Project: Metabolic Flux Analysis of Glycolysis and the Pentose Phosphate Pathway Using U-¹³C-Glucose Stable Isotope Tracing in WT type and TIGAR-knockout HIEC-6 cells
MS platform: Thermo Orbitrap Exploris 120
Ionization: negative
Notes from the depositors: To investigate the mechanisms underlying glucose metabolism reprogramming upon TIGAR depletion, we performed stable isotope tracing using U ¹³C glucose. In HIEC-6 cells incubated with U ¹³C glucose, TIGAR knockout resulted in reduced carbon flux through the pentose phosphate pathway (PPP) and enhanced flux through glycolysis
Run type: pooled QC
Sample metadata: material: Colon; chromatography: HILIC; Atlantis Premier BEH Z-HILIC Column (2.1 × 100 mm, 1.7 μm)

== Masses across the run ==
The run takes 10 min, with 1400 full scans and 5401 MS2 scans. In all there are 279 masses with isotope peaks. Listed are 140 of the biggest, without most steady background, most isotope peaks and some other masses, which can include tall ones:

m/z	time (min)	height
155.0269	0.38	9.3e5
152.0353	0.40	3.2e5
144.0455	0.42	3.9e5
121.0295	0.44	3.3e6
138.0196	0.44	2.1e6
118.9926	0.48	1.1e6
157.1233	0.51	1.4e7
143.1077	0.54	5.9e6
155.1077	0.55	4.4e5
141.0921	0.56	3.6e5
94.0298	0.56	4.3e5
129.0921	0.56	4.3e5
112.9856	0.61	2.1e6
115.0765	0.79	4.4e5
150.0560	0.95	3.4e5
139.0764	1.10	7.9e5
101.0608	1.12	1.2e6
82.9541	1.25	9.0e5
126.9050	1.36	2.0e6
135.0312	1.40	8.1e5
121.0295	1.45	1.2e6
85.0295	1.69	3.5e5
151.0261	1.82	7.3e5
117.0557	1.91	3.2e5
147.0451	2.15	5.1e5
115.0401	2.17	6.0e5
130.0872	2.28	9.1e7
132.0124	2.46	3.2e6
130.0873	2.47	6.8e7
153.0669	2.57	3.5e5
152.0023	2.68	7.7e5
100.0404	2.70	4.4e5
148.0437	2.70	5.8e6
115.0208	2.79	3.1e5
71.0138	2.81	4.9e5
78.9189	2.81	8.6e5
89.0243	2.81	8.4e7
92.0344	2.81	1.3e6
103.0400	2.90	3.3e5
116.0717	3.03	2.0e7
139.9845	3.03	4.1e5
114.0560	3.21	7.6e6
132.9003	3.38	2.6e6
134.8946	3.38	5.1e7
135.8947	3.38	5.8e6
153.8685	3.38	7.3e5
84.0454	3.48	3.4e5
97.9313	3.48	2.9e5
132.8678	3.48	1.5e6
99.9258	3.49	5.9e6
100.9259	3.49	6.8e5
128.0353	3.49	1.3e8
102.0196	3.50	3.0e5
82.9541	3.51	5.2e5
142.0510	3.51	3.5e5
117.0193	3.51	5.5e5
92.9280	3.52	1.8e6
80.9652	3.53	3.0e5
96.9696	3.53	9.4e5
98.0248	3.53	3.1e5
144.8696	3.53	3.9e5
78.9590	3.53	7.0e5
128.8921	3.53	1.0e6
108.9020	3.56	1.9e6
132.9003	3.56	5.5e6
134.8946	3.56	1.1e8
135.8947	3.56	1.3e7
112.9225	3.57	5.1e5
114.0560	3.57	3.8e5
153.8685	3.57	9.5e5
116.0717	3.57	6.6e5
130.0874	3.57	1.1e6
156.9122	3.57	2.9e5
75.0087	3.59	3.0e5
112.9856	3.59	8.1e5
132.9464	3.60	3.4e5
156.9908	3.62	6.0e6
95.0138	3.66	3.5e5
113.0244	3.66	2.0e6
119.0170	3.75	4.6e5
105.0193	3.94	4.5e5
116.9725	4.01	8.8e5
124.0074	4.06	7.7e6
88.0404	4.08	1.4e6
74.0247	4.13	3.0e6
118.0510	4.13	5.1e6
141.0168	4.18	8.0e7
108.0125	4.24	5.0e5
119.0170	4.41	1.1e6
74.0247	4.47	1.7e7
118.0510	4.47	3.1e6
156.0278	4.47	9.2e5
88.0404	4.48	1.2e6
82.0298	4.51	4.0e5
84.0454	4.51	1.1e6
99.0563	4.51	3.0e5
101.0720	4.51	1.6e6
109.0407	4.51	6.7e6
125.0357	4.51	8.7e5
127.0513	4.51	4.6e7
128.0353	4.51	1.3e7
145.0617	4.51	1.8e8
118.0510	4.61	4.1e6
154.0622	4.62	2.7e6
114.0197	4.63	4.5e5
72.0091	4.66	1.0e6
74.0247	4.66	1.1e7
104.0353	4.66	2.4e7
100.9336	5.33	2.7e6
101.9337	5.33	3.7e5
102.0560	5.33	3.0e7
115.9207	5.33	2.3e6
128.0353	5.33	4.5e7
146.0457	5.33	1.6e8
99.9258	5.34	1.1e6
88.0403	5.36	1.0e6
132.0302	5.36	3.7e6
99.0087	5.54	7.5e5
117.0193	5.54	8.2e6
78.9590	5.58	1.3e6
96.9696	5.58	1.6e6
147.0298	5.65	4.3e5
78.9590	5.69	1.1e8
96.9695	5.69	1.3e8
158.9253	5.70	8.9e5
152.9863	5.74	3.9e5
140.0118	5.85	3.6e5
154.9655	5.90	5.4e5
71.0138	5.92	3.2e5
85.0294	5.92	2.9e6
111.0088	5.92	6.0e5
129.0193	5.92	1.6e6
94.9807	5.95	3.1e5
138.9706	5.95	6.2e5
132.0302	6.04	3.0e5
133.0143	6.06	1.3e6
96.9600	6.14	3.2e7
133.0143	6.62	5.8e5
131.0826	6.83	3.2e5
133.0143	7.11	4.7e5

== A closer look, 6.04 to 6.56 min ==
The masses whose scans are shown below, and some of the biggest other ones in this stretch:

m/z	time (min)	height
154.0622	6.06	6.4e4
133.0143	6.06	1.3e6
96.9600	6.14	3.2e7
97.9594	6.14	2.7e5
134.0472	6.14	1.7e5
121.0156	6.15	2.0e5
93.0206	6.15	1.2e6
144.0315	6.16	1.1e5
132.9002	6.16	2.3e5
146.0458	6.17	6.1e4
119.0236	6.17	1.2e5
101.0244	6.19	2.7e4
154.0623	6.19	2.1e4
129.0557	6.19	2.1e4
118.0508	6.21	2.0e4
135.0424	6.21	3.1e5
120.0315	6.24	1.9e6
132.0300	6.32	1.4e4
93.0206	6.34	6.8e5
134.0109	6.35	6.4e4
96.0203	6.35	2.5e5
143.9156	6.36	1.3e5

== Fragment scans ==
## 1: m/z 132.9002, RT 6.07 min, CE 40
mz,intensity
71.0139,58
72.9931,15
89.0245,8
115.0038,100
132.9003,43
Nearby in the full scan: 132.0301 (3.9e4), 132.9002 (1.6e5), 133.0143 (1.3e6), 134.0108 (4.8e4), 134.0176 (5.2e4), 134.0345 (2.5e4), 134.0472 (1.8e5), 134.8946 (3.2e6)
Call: No annotation. The spectrum may be mixed.

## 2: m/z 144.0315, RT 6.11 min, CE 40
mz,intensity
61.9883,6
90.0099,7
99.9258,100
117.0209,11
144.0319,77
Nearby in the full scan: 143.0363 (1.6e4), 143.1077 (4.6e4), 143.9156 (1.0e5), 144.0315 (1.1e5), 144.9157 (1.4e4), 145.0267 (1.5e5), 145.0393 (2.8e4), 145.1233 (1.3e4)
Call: Ion formula probably C6H2N5-. The spectrum may be mixed.

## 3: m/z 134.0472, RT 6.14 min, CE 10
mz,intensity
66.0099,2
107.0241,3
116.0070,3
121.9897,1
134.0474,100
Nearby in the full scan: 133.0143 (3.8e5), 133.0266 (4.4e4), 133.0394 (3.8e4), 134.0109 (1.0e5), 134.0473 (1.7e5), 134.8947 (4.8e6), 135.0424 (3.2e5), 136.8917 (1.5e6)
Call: The ion is C5H4N5-.

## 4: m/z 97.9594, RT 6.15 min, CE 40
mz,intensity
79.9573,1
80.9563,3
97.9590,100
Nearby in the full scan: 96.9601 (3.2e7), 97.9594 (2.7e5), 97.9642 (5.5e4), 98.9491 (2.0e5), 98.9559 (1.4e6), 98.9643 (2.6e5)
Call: Likely inorganic or metal-containing ion.

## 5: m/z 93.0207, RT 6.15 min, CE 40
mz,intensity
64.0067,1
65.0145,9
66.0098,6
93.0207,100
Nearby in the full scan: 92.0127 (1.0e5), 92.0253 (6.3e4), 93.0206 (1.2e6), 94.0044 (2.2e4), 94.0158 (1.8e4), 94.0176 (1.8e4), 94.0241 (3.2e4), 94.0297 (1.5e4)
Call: Likely formula C3H2N4 ([M-H]-, ion C3HN4-).

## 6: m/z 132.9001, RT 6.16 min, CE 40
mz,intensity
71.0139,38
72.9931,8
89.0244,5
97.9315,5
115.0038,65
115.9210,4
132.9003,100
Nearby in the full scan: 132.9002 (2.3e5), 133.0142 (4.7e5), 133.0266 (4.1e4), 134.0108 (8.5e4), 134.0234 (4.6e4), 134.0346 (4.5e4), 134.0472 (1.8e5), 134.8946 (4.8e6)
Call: Not annotated. The spectrum may be mixed.

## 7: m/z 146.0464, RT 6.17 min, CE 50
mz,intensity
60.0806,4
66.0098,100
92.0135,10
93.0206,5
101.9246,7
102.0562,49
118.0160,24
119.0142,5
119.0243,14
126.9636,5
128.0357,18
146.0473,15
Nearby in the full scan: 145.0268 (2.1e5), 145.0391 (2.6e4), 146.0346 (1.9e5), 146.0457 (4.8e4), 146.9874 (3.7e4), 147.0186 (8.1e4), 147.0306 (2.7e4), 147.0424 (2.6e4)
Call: The ion is C5H8NO4-. The spectrum may be mixed.

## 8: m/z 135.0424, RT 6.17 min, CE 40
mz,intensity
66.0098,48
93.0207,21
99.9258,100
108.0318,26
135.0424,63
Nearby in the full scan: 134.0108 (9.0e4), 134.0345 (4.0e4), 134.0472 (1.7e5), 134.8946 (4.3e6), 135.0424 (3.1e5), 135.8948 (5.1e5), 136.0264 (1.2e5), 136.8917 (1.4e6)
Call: Likely formula C4H4N6 ([M-H]-, ion C4H3N6-). The spectrum may be mixed.

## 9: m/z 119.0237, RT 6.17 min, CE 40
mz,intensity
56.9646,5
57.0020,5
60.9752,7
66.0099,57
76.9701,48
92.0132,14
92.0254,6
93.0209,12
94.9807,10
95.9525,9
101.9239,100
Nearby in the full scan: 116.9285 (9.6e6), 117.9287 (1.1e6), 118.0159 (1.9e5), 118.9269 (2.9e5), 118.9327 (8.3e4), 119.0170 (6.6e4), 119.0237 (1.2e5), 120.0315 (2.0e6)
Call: Not annotated. The spectrum may be mixed.

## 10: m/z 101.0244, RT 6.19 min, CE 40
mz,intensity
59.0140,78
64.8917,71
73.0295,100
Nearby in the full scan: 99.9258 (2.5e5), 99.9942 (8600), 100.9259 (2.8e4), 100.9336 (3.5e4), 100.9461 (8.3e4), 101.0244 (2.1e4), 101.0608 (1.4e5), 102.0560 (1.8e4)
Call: The ion is C4H5O3-.
Peak formulas, by exact mass: 59.0140 C2H3O2- loss of C2H2O | 73.0295 C3H5O2- loss of CO

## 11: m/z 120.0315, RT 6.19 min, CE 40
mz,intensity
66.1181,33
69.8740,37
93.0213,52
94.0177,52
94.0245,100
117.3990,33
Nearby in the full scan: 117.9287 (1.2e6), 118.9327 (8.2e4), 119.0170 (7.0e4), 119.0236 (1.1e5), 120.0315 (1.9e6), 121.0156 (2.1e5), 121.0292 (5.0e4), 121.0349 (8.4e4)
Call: Likely formula C4H3N5 ([M-H]-, ion C4H2N5-). Much of the strong signal is not assigned to this ion.

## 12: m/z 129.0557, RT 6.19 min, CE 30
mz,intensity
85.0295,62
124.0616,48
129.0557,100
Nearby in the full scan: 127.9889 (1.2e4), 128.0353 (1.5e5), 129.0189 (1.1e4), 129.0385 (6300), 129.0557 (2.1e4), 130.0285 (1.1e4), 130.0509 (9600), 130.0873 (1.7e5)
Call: The ion is C6H9O3-. This scan alone may not settle the call. The spectrum may be mixed.
Peak formulas, by exact mass: 85.0295 C4H5O2- loss of C2H4O | 129.0557 C6H9O3- precursor

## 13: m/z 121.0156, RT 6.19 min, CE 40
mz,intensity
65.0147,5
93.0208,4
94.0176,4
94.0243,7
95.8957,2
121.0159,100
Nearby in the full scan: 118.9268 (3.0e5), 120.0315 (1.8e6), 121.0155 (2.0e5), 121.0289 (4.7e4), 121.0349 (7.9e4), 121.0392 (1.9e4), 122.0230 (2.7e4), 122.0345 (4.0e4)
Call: Ion formula probably C4HN4O-.

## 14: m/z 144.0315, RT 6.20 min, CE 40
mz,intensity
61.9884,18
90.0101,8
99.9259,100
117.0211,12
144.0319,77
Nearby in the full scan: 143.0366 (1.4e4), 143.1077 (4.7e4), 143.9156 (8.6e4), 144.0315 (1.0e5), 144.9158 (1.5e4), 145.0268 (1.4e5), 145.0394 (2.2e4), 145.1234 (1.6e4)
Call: Ion formula probably C6H2N5-. Much of the strong signal is not assigned to this ion. The spectrum may be mixed.

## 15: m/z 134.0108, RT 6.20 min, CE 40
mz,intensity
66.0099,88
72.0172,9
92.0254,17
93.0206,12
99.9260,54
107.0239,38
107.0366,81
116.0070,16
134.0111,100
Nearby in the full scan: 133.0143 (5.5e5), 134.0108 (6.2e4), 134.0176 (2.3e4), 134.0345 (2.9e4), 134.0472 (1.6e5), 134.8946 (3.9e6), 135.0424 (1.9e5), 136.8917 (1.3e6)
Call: No confident match or formula. The spectrum may be mixed.

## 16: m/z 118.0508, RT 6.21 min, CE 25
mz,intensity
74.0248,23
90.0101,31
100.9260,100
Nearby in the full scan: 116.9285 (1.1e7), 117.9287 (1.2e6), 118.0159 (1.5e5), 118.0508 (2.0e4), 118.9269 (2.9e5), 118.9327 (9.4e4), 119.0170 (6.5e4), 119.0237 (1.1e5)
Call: The ion is C4H8NO3-. The spectrum may be mixed.

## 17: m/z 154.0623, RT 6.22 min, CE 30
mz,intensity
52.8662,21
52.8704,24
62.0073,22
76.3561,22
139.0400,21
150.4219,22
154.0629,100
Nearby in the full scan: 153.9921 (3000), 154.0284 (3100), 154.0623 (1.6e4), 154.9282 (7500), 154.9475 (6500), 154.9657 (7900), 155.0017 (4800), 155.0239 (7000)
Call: The ion is C6H8N3O2-. This scan alone may not settle the call.

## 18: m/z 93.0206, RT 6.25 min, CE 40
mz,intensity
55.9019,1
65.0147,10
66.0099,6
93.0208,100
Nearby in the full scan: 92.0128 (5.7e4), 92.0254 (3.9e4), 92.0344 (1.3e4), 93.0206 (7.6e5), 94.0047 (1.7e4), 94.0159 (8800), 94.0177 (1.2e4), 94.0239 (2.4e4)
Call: Likely formula C3H2N4 ([M-H]-, ion C3HN4-).

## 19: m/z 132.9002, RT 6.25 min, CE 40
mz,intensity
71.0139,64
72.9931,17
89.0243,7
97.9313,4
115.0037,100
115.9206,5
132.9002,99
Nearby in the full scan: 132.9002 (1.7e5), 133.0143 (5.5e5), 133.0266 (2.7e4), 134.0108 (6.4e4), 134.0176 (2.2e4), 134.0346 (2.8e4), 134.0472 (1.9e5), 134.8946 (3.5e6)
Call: No annotation. The spectrum may be mixed.

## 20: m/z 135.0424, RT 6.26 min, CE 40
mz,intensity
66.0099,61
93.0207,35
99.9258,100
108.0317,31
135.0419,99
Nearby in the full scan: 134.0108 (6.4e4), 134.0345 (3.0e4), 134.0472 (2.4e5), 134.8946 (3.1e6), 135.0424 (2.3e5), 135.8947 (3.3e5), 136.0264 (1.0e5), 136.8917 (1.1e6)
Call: Likely formula C4H4N6 ([M-H]-, ion C4H3N6-). The spectrum may be mixed.
Chance of each structure for C4H4N6 [M-H]-: 0.05 [1,2,4]triazolo[1,5-a][1,3,5]triazin-7-amine, Nc1ncnc2ncnn12 | 0.05 4,6-diamino-1,3,5-triazine-2-carbonitrile, N#Cc1nc(N)nc(N)n1 | 0.03 N=c1nc2nc[nH]nc-2[nH]1 (in silico) | 0.87 none of these

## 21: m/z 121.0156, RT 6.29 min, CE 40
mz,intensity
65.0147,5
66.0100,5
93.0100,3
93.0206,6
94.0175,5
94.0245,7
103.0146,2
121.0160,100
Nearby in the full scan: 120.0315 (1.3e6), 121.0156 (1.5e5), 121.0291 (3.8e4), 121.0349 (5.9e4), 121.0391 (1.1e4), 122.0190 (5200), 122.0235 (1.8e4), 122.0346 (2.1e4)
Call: Ion formula probably C4HN4O-.

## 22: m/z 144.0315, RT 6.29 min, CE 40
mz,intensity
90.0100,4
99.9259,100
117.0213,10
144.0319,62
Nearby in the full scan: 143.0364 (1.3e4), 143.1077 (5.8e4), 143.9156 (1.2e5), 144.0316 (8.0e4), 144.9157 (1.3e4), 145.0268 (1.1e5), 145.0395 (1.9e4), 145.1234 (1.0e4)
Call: Ion formula probably C6H2N5-. Much of the strong signal is not assigned to this ion. The spectrum may be mixed.

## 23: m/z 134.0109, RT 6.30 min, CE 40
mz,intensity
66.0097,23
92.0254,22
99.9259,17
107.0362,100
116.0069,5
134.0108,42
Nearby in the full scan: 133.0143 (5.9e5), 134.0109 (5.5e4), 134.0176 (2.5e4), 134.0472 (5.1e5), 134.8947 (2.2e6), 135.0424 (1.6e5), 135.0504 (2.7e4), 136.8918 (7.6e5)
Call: No annotation. The spectrum may be mixed.

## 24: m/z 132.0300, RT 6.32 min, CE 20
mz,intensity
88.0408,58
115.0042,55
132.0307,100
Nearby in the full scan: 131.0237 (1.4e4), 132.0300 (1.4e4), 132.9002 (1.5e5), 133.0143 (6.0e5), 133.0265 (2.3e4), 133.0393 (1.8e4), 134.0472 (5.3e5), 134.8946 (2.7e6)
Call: The ion is C4H6NO4-. This scan alone may not settle the call.
Peak formulas, by exact mass: 88.0408 C3H6NO2- loss of CO2 | 115.0042 C4H3O4- loss of NH3 | 132.0307 C4H6NO4- precursor

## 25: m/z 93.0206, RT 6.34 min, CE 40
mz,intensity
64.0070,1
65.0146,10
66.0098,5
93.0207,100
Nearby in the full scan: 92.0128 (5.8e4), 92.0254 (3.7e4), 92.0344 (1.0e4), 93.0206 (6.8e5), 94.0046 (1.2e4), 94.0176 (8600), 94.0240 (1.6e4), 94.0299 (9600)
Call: Likely formula C3H2N4 ([M-H]-, ion C3HN4-).

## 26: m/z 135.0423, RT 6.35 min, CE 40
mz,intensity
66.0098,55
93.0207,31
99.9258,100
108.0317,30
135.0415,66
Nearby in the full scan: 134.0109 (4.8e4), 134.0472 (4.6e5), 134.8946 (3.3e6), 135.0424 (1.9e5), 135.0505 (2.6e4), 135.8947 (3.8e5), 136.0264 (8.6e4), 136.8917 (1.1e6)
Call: Likely formula C4H4N6 ([M-H]-, ion C4H3N6-). The spectrum may be mixed.
Chance of each structure for C4H4N6 [M-H]-: 0.05 [1,2,4]triazolo[1,5-a][1,3,5]triazin-7-amine, Nc1ncnc2ncnn12 | 0.05 4,6-diamino-1,3,5-triazine-2-carbonitrile, N#Cc1nc(N)nc(N)n1 | 0.03 N=c1nc2nc[nH]nc-2[nH]1 (in silico) | 0.87 none of these

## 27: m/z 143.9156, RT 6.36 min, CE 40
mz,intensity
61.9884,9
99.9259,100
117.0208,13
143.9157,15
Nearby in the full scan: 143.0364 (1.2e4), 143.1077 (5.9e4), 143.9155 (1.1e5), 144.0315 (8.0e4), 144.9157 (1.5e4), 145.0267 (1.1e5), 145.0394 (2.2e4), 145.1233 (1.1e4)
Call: Likely inorganic or metal-containing ion.

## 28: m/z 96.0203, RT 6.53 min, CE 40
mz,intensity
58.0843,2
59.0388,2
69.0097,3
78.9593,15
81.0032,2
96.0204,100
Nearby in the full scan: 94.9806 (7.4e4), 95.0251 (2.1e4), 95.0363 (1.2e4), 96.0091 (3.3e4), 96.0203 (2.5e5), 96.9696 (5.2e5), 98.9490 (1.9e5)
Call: Losses from the precursor: HCN to 69.0097. Fragments with one fitting formula: 69.0097 C2HN2O-.

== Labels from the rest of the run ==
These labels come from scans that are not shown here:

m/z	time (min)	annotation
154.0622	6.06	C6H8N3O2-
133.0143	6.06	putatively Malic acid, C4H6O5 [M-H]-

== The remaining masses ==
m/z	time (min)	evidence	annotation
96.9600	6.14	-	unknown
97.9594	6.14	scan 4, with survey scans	probably an isotope peak of 96.9600
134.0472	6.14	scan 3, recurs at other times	C5H4N5- (perhaps background, or a peak's tail)
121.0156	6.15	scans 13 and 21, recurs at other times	tentatively C4HN4O- (perhaps background, or a peak's tail)
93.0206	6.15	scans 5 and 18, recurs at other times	probably C3H2N4 [M-H]- (perhaps background, or a peak's tail)
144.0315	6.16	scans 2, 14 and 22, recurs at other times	tentatively C6H2N5- (the spectrum may be mixed) (perhaps background, or a peak's tail)
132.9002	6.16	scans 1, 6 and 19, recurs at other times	unknown (perhaps background, or a peak's tail)
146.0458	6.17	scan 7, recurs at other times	probably C5H8NO4- (the spectrum may be mixed) (perhaps background, or a peak's tail)
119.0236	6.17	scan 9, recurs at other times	unknown (perhaps background, or a peak's tail)
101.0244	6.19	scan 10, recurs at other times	C4H5O3- (perhaps background, or a peak's tail)
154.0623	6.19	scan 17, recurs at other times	probably C6H8N3O2- (perhaps background, or a peak's tail)
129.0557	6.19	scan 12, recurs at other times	probably C6H9O3- (the spectrum may be mixed) (perhaps background, or a peak's tail)
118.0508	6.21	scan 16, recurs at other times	probably C4H8NO3- (the spectrum may be mixed) (perhaps background, or a peak's tail)
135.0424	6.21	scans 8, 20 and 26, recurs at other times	probably C4H4N6 [M-H]- (the spectrum may be mixed) (perhaps background, or a peak's tail)
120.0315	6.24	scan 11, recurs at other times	probably C4H3N5 [M-H]- (the spectrum may be mixed) (perhaps background, or a peak's tail)
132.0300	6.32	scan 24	probably C4H6NO4-
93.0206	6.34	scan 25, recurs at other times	probably C3H2N4 [M-H]- (perhaps background, or a peak's tail)
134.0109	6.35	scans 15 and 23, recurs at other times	unknown (perhaps background, or a peak's tail)
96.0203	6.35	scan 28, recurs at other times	unknown (perhaps background, or a peak's tail)
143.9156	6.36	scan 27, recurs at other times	probably an inorganic or metal-containing ion (perhaps background, or a peak's tail)